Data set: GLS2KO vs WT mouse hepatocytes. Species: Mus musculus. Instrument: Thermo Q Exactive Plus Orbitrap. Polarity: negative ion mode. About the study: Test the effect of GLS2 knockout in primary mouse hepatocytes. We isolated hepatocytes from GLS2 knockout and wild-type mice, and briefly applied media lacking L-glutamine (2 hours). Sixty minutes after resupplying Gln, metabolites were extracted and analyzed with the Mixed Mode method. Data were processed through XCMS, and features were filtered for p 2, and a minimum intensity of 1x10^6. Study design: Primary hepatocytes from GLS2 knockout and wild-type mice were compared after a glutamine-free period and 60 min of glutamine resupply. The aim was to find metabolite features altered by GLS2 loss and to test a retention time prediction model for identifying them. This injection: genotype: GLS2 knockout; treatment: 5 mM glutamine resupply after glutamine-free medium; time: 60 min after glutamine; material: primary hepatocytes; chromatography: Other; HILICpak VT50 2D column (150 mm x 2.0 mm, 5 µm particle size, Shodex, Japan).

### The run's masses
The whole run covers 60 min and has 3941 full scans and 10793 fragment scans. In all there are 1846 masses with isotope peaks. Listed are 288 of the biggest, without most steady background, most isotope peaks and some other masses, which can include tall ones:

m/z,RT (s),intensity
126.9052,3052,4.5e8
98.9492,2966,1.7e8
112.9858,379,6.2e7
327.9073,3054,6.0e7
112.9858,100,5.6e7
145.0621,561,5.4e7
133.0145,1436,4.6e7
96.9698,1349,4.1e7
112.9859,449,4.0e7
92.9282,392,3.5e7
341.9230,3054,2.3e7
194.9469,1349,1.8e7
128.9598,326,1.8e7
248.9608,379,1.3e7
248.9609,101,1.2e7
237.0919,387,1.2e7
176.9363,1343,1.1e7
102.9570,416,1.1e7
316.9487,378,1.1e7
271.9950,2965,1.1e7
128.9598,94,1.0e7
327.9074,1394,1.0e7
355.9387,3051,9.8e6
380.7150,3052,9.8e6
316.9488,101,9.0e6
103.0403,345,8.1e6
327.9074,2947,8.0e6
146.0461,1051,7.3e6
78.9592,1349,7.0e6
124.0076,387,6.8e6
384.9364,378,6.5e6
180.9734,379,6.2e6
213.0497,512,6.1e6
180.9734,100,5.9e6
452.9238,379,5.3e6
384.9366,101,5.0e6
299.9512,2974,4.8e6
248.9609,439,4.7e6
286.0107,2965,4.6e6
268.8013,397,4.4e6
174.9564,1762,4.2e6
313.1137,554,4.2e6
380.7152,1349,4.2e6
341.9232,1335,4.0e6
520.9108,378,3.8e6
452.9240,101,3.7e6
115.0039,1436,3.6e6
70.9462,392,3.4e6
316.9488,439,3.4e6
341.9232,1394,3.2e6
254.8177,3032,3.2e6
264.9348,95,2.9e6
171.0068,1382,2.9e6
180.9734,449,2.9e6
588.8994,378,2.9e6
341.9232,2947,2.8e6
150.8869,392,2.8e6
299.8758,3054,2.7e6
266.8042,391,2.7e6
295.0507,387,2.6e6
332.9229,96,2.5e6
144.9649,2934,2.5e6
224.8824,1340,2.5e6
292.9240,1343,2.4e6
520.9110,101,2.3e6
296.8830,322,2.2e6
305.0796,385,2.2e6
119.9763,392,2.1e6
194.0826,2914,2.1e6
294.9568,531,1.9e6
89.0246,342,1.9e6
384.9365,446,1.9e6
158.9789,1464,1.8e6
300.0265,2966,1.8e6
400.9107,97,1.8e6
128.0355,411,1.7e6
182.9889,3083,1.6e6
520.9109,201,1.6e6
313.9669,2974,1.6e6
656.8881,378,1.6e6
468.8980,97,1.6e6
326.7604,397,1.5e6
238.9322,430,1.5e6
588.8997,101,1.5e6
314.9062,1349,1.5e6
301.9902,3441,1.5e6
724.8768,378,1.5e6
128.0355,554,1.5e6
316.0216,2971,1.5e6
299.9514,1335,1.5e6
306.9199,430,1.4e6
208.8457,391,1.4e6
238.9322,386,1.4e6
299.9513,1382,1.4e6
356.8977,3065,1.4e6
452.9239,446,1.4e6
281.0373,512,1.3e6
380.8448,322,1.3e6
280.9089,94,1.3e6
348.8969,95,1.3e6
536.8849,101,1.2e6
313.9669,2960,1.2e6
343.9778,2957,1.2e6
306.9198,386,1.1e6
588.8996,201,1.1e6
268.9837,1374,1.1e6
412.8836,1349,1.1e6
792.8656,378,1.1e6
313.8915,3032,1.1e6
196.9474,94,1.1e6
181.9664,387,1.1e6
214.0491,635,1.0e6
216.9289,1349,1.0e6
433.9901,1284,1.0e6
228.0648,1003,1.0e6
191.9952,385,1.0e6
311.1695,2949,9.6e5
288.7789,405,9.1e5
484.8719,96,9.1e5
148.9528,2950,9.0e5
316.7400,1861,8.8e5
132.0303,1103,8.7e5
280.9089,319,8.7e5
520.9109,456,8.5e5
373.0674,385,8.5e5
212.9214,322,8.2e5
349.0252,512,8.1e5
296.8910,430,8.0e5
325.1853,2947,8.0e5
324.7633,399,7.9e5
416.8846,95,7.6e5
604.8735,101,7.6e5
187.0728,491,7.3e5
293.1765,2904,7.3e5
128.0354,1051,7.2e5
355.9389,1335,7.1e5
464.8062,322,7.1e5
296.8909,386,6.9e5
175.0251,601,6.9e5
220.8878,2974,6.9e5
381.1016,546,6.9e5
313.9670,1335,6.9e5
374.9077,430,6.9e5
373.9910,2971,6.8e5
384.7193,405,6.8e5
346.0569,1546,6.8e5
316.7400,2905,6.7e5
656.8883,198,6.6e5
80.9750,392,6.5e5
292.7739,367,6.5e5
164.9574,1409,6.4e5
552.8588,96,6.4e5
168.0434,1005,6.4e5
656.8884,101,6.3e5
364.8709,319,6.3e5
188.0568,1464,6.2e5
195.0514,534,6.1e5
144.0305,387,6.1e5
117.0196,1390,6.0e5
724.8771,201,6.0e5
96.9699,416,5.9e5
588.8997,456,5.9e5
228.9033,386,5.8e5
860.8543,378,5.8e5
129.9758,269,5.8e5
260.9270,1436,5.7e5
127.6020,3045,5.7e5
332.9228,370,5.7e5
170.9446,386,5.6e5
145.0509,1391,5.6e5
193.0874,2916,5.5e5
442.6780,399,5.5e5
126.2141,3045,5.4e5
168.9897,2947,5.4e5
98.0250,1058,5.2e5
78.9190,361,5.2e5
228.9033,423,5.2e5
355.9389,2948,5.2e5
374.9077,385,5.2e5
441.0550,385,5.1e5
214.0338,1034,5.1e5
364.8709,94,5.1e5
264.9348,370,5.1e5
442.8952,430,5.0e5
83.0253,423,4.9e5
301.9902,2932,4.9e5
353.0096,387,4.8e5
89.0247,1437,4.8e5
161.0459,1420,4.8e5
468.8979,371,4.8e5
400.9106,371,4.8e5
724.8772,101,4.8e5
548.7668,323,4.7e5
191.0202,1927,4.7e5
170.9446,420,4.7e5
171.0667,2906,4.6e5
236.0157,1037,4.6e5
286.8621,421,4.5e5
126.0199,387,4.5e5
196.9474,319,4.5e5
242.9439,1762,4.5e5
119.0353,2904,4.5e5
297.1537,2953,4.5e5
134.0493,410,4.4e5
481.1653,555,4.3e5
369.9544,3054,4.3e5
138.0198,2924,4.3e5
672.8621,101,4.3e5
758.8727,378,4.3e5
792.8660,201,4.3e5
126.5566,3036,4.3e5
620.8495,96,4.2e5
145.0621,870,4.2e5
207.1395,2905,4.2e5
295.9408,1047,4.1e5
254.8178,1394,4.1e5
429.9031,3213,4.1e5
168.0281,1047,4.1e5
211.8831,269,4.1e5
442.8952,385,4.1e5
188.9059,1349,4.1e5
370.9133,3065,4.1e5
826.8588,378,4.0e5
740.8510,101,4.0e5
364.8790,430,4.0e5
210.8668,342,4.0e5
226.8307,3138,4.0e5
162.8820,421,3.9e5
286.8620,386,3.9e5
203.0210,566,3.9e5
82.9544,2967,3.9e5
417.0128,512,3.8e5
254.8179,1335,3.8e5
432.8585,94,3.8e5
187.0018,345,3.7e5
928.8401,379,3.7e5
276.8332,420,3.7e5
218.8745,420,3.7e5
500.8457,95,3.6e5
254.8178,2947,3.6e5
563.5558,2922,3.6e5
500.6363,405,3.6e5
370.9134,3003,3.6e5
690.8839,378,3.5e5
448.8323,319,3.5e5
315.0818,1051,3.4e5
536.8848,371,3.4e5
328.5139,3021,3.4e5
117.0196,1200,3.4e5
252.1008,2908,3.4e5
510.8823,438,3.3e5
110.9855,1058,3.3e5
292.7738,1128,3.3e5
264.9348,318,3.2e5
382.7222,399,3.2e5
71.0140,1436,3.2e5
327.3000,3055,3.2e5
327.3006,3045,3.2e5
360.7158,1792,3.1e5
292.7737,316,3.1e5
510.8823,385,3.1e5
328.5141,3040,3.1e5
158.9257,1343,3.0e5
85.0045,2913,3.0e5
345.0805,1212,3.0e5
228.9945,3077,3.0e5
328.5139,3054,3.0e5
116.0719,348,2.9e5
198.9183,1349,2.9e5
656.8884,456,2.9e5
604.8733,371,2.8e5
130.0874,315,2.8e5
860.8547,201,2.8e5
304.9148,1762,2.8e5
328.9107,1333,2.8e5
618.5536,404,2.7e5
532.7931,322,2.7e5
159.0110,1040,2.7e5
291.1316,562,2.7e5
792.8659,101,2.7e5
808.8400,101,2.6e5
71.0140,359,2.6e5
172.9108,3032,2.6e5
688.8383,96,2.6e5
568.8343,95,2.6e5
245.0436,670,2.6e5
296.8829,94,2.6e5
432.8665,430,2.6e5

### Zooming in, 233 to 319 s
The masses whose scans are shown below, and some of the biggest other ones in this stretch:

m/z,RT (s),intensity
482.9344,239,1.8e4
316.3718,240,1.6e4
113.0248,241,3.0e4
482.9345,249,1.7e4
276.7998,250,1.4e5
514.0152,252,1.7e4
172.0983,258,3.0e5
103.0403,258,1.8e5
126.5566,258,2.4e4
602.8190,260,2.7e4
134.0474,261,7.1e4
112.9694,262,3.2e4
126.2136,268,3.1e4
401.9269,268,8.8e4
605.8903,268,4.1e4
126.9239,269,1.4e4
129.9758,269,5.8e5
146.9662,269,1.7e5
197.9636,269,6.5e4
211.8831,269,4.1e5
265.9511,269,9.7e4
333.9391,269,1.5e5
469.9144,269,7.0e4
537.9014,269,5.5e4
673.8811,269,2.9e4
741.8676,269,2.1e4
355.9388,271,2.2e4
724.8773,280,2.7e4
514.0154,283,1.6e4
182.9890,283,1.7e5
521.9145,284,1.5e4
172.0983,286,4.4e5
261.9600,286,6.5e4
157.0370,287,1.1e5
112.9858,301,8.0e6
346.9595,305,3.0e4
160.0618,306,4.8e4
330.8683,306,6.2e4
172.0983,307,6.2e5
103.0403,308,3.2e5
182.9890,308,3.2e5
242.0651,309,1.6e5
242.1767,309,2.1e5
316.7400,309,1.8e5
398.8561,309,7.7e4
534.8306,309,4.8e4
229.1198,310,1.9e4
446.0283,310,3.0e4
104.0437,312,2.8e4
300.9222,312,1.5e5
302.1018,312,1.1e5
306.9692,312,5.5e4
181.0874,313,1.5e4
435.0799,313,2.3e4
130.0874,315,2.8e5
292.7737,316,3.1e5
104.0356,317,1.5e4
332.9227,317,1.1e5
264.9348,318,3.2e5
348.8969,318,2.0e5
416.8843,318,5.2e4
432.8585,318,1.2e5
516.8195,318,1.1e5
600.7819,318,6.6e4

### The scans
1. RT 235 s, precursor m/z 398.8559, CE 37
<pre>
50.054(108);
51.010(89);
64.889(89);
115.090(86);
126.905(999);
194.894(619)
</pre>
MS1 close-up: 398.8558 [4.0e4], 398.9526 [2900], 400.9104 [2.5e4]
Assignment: Reads as inorganic or metal-containing ion. Estimated probability 0.65.

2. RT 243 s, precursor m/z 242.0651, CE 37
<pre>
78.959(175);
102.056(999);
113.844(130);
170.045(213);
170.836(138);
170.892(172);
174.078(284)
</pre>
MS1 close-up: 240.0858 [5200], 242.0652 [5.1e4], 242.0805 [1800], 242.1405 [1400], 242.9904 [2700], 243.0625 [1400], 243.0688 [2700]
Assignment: Likely formula C7H13NO4 ([M-H+HCOONa]-, ion C8H13NNaO6-). This ion alone may not settle the call. Estimated probability 0.92.
Fragment ions:
m/z 102.056 C4H8NO2-
m/z 174.078 C7H12NO4- loss of CHNaO2

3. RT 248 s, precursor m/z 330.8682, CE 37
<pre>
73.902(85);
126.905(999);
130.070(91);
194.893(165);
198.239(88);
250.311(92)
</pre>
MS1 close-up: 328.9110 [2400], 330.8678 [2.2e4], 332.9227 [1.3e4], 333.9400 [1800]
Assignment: Reads as inorganic or metal-containing ion. Estimated probability 0.65.

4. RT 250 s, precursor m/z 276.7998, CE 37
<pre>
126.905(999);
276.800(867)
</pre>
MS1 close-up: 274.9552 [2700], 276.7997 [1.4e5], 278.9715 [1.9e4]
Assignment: Reads as inorganic or metal-containing ion. Estimated probability 0.65.

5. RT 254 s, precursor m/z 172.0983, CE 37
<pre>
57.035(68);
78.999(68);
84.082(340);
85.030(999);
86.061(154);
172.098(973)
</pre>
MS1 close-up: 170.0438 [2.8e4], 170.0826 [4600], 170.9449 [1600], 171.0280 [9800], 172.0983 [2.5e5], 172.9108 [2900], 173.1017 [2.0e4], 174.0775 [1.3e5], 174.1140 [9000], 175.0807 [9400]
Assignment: Likely formula C8H15NO3 ([M-H]-, ion C8H14NO3-). Estimated probability 0.99.
Fragment ions:
m/z 57.035 C3H5O-
m/z 84.082 C5H10N- loss of C3H4O3
m/z 85.030 C4H5O2- loss of C4H9NO
m/z 86.061 C4H8NO- loss of C4H6O2
m/z 172.098 C8H14NO3- (precursor)
Candidates for C8H15NO3 [M-H]-, with the chance of each:
33% CC(C)(C(=O)O)N1CCOCC1
67% none of these

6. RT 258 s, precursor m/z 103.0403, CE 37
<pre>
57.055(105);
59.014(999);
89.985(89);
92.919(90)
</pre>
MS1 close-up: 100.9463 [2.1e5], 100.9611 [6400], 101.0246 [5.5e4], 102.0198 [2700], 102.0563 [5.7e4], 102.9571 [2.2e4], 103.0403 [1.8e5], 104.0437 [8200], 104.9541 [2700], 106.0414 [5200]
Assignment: Composition C4H7O3-; not identified further. Estimated probability 1.00.
Fragment ions:
m/z 59.014 C2H3O2- loss of C2H4O

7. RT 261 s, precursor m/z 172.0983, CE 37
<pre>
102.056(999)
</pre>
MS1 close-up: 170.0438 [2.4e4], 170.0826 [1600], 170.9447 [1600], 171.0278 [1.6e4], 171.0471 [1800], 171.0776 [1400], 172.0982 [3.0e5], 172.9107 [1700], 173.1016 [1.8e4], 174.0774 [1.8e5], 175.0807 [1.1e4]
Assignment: Likely formula C8H15NO3 ([M-H]-, ion C8H14NO3-). Estimated probability 0.98.
Fragment ions:
m/z 102.056 C4H8NO2- loss of C4H6O

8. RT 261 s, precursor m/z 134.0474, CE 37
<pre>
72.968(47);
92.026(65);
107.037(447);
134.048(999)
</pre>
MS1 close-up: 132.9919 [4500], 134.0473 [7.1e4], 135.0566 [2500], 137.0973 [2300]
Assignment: Composition C5H4N5-; not identified further. Estimated probability 1.00.
Fragment ions:
m/z 92.026 C4H2N3- loss of CH2N2
m/z 107.037 C4H3N4- loss of HCN
m/z 134.048 C5H4N5- (precursor)

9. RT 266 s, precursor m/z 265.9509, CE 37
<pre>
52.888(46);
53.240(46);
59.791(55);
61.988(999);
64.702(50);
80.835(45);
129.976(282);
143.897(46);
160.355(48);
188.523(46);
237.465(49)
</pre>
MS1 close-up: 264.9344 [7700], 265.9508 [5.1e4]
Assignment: Likely salt cluster ion: C3H3NO9Na3-. This scan alone may not settle the call. Estimated probability 0.95.

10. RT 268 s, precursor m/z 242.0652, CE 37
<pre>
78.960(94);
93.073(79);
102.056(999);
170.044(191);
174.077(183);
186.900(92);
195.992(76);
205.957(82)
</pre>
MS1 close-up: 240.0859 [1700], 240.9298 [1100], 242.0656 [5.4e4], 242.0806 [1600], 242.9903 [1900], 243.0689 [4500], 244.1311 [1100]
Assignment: Likely formula C7H13NO4 ([M-H+HCOONa]-, ion C8H13NNaO6-). This ion alone may not settle the call. Estimated probability 0.92.
Fragment ions:
m/z 102.056 C4H8NO2-
m/z 170.044 C5H9NNaO4- loss of C3H4O2
m/z 174.077 C7H12NO4- loss of CHNaO2

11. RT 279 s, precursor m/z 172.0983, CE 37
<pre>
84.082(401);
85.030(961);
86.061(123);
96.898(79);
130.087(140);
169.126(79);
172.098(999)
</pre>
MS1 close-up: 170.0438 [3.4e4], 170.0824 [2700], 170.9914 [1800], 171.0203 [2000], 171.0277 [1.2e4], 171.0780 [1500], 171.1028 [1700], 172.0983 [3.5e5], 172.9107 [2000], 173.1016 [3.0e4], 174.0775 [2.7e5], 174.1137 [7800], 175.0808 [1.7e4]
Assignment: Likely formula C8H15NO3 ([M-H]-, ion C8H14NO3-). Estimated probability 0.98.
Fragment ions:
m/z 84.082 C5H10N- loss of C3H4O3
m/z 85.030 C4H5O2- loss of C4H9NO
m/z 86.061 C4H8NO- loss of C4H6O2
m/z 130.087 C6H12NO2- loss of C2H2O
m/z 172.098 C8H14NO3- (precursor)
Candidates for C8H15NO3 [M-H]-, with the chance of each:
32% CC(C)(C(=O)O)N1CCOCC1
68% none of these

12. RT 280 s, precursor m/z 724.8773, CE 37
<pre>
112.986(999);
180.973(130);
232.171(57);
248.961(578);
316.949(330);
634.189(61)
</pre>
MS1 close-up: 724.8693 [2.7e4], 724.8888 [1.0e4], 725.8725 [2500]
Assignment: Likely salt cluster ion: C11H7O18F6Na8-. Estimated probability 0.87.

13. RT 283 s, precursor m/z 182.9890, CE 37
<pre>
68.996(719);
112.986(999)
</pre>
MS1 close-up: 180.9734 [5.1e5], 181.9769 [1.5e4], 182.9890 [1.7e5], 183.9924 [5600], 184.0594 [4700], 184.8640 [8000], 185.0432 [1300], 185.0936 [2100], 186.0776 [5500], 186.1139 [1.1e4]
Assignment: Composition C3HF6O2-; not identified further. Estimated probability 0.99.
Fragment ions:
m/z 68.996 CF3-
m/z 112.986 C2F3O2- loss of CHF3

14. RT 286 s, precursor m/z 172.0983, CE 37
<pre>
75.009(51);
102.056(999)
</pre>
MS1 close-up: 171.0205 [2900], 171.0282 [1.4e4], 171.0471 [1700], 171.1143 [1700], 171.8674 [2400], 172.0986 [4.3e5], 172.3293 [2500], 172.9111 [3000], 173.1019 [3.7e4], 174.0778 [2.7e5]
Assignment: Likely formula C8H15NO3 ([M-H]-, ion C8H14NO3-). Estimated probability 0.98.
Fragment ions:
m/z 75.009 C2H3O3- loss of C6H11N
m/z 102.056 C4H8NO2- loss of C4H6O

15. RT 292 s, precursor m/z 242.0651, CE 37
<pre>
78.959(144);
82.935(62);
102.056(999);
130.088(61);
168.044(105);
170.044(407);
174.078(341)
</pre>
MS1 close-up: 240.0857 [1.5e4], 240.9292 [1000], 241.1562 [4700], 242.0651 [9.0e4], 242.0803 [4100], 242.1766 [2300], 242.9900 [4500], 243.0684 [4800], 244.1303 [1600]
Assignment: Likely formula C7H13NO4 ([M-H+HCOONa]-, ion C8H13NNaO6-). This ion alone may not settle the call. Estimated probability 0.92.
Fragment ions:
m/z 102.056 C4H8NO2-
m/z 130.088 C6H12NO2-
m/z 170.044 C5H9NNaO4- loss of C3H4O2
m/z 174.078 C7H12NO4- loss of CHNaO2

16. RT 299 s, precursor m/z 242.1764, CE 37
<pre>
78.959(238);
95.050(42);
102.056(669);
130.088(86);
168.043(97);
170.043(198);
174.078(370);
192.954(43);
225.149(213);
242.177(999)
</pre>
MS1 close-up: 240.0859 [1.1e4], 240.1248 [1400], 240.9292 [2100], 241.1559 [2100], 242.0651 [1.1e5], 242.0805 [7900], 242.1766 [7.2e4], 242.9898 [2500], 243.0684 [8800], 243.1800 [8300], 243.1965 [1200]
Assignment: Likely formula C13H25NO3 ([M-H]-, ion C13H24NO3-). Estimated probability 0.93.
Fragment ions:
m/z 95.050 C6H7O-
m/z 102.056 C4H8NO2-
m/z 130.088 C6H12NO2-
m/z 225.149 C13H21O3- loss of NH3
m/z 242.177 C13H24NO3- (precursor)

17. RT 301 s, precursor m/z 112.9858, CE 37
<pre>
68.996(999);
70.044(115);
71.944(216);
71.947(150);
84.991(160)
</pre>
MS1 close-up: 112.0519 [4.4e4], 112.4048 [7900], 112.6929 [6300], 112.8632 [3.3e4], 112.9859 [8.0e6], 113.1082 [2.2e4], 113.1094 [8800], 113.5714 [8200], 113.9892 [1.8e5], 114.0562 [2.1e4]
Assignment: Likely formula C2HF3O2 ([M-H]-, ion C2F3O2-). Estimated probability 0.98. Class: Carboxylic acids and derivatives.
Fragment ions:
m/z 68.996 CF3- loss of CO2
m/z 84.991 CF3O- loss of CO
Candidates for C2HF3O2 [M-H]-, with the chance of each:
42% Trifluoroacetic acid, O=C(O)C(F)(F)F
22% 2,2-difluoro-2-hydroxyacetyl fluoride, O=C(F)C(O)(F)F
36% none of these

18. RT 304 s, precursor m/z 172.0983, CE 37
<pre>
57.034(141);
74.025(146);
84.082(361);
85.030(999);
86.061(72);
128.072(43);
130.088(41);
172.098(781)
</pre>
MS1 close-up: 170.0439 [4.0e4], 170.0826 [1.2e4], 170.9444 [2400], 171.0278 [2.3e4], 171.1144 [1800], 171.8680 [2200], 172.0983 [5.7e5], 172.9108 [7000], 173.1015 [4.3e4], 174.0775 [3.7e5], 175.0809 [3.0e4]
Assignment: Likely formula C8H15NO3 ([M-H]-, ion C8H14NO3-). Estimated probability 0.98.
Fragment ions:
m/z 57.034 C3H5O-
m/z 74.025 C2H4NO2- loss of C6H10O
m/z 84.082 C5H10N- loss of C3H4O3
m/z 85.030 C4H5O2- loss of C4H9NO
m/z 86.061 C4H8NO- loss of C4H6O2
m/z 128.072 C6H10NO2- loss of C2H4O
m/z 130.088 C6H12NO2- loss of C2H2O
m/z 172.098 C8H14NO3- (precursor)
Candidates for C8H15NO3 [M-H]-, with the chance of each:
32% CC(C)(C(=O)O)N1CCOCC1
68% none of these

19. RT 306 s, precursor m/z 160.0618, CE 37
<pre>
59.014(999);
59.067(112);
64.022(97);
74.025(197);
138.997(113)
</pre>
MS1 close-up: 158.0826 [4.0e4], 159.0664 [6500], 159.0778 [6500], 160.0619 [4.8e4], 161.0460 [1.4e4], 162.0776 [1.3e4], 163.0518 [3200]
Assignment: Composition C6H10NO4-; not identified further. Estimated probability 1.00.
Fragment ions:
m/z 59.014 C2H3O2-
m/z 74.025 C2H4NO2- loss of C4H6O2

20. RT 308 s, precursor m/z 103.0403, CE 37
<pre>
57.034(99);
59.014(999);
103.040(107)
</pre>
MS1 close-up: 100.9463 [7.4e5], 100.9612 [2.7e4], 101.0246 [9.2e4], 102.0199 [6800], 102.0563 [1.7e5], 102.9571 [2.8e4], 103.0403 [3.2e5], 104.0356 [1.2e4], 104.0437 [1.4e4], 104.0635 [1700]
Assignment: Composition C4H7O3-; not identified further. Estimated probability 1.00.
Fragment ions:
m/z 57.034 C3H5O- loss of CH2O2
m/z 59.014 C2H3O2- loss of C2H4O
m/z 103.040 C4H7O3- (precursor)

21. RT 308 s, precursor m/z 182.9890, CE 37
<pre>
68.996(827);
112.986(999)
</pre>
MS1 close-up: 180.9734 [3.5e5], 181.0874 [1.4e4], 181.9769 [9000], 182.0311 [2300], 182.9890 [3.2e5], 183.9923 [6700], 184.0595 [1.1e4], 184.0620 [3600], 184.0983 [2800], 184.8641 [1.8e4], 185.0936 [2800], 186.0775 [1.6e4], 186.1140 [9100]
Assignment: Composition C3HF6O2-; not identified further. Estimated probability 0.95.
Fragment ions:
m/z 68.996 CF3-
m/z 112.986 C2F3O2- loss of CHF3

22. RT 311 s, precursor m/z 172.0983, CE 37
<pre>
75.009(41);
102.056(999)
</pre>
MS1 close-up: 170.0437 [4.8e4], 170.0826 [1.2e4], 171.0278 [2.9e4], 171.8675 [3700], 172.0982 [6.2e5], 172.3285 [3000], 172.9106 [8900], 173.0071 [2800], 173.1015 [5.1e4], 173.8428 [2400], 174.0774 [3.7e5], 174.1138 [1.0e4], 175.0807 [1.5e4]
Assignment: Likely formula C8H15NO3 ([M-H]-, ion C8H14NO3-). Estimated probability 0.98. Class: Carboxylic acids and derivatives.
Fragment ions:
m/z 75.009 C2H3O3- loss of C6H11N
m/z 102.056 C4H8NO2- loss of C4H6O

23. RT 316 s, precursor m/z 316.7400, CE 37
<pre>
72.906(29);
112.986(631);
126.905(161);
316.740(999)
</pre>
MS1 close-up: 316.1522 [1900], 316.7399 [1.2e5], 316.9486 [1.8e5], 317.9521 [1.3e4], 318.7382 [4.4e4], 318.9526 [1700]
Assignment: Reads as inorganic or metal-containing ion. Estimated probability 0.65. The spectrum may be mixed.

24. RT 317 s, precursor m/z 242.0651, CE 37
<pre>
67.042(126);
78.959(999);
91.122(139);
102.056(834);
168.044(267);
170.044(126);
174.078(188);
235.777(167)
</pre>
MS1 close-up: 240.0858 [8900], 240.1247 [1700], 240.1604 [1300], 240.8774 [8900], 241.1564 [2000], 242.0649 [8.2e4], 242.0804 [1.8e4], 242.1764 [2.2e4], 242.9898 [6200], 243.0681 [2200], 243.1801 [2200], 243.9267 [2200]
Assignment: Likely formula C7H13NO4 ([M-H+HCOONa]-, ion C8H13NNaO6-). This ion alone may not settle the call. Estimated probability 0.92.
Fragment ions:
m/z 102.056 C4H8NO2-
m/z 168.044 C8H8O4-•
m/z 170.044 C5H9NNaO4- loss of C3H4O2
m/z 174.078 C7H12NO4- loss of CHNaO2

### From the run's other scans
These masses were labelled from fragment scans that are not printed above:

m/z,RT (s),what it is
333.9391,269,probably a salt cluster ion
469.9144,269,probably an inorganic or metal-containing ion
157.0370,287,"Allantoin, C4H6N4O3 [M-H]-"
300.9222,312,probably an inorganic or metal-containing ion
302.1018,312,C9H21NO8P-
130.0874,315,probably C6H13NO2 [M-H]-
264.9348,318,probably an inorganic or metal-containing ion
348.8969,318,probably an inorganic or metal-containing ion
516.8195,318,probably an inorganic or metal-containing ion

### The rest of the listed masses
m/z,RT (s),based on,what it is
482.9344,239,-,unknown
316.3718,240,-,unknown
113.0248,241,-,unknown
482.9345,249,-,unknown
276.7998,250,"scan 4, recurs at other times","probably an inorganic or metal-containing ion (perhaps background, or a peak's tail)"
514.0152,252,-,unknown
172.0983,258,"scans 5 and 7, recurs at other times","probably C8H15NO3 [M-H]- (perhaps background, or a peak's tail)"
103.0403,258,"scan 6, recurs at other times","C4H7O3- (perhaps background, or a peak's tail)"
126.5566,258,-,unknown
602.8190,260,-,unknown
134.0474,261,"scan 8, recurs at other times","C5H4N5- (perhaps background, or a peak's tail)"
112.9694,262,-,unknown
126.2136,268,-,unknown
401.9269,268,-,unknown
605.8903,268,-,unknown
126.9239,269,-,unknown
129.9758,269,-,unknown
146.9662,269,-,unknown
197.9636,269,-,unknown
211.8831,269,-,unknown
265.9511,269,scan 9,probably a salt cluster ion
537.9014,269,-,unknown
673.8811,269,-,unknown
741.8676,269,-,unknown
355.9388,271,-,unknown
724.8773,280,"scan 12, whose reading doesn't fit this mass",unknown
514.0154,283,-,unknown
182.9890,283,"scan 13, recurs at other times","C3HF6O2- (perhaps background, or a peak's tail)"
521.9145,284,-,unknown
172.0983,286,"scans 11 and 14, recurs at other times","probably C8H15NO3 [M-H]- (perhaps background, or a peak's tail)"
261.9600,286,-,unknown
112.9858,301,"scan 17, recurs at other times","probably C2HF3O2 [M-H]- (perhaps background, or a peak's tail)"
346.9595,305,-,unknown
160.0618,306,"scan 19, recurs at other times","C6H10NO4- (perhaps background, or a peak's tail)"
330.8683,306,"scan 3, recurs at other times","probably an inorganic or metal-containing ion (perhaps background, or a peak's tail)"
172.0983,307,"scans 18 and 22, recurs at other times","probably C8H15NO3 [M-H]- (perhaps background, or a peak's tail)"
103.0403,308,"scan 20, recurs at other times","C4H7O3- (perhaps background, or a peak's tail)"
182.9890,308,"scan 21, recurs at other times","C3HF6O2- (perhaps background, or a peak's tail)"
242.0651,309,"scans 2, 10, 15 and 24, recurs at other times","probably C7H13NO4 [M-H+HCOONa]- (perhaps background, or a peak's tail)"
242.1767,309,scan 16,probably C13H25NO3 [M-H]-
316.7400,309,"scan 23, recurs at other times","probably an inorganic or metal-containing ion (perhaps background, or a peak's tail)"
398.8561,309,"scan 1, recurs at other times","probably an inorganic or metal-containing ion (perhaps background, or a peak's tail)"
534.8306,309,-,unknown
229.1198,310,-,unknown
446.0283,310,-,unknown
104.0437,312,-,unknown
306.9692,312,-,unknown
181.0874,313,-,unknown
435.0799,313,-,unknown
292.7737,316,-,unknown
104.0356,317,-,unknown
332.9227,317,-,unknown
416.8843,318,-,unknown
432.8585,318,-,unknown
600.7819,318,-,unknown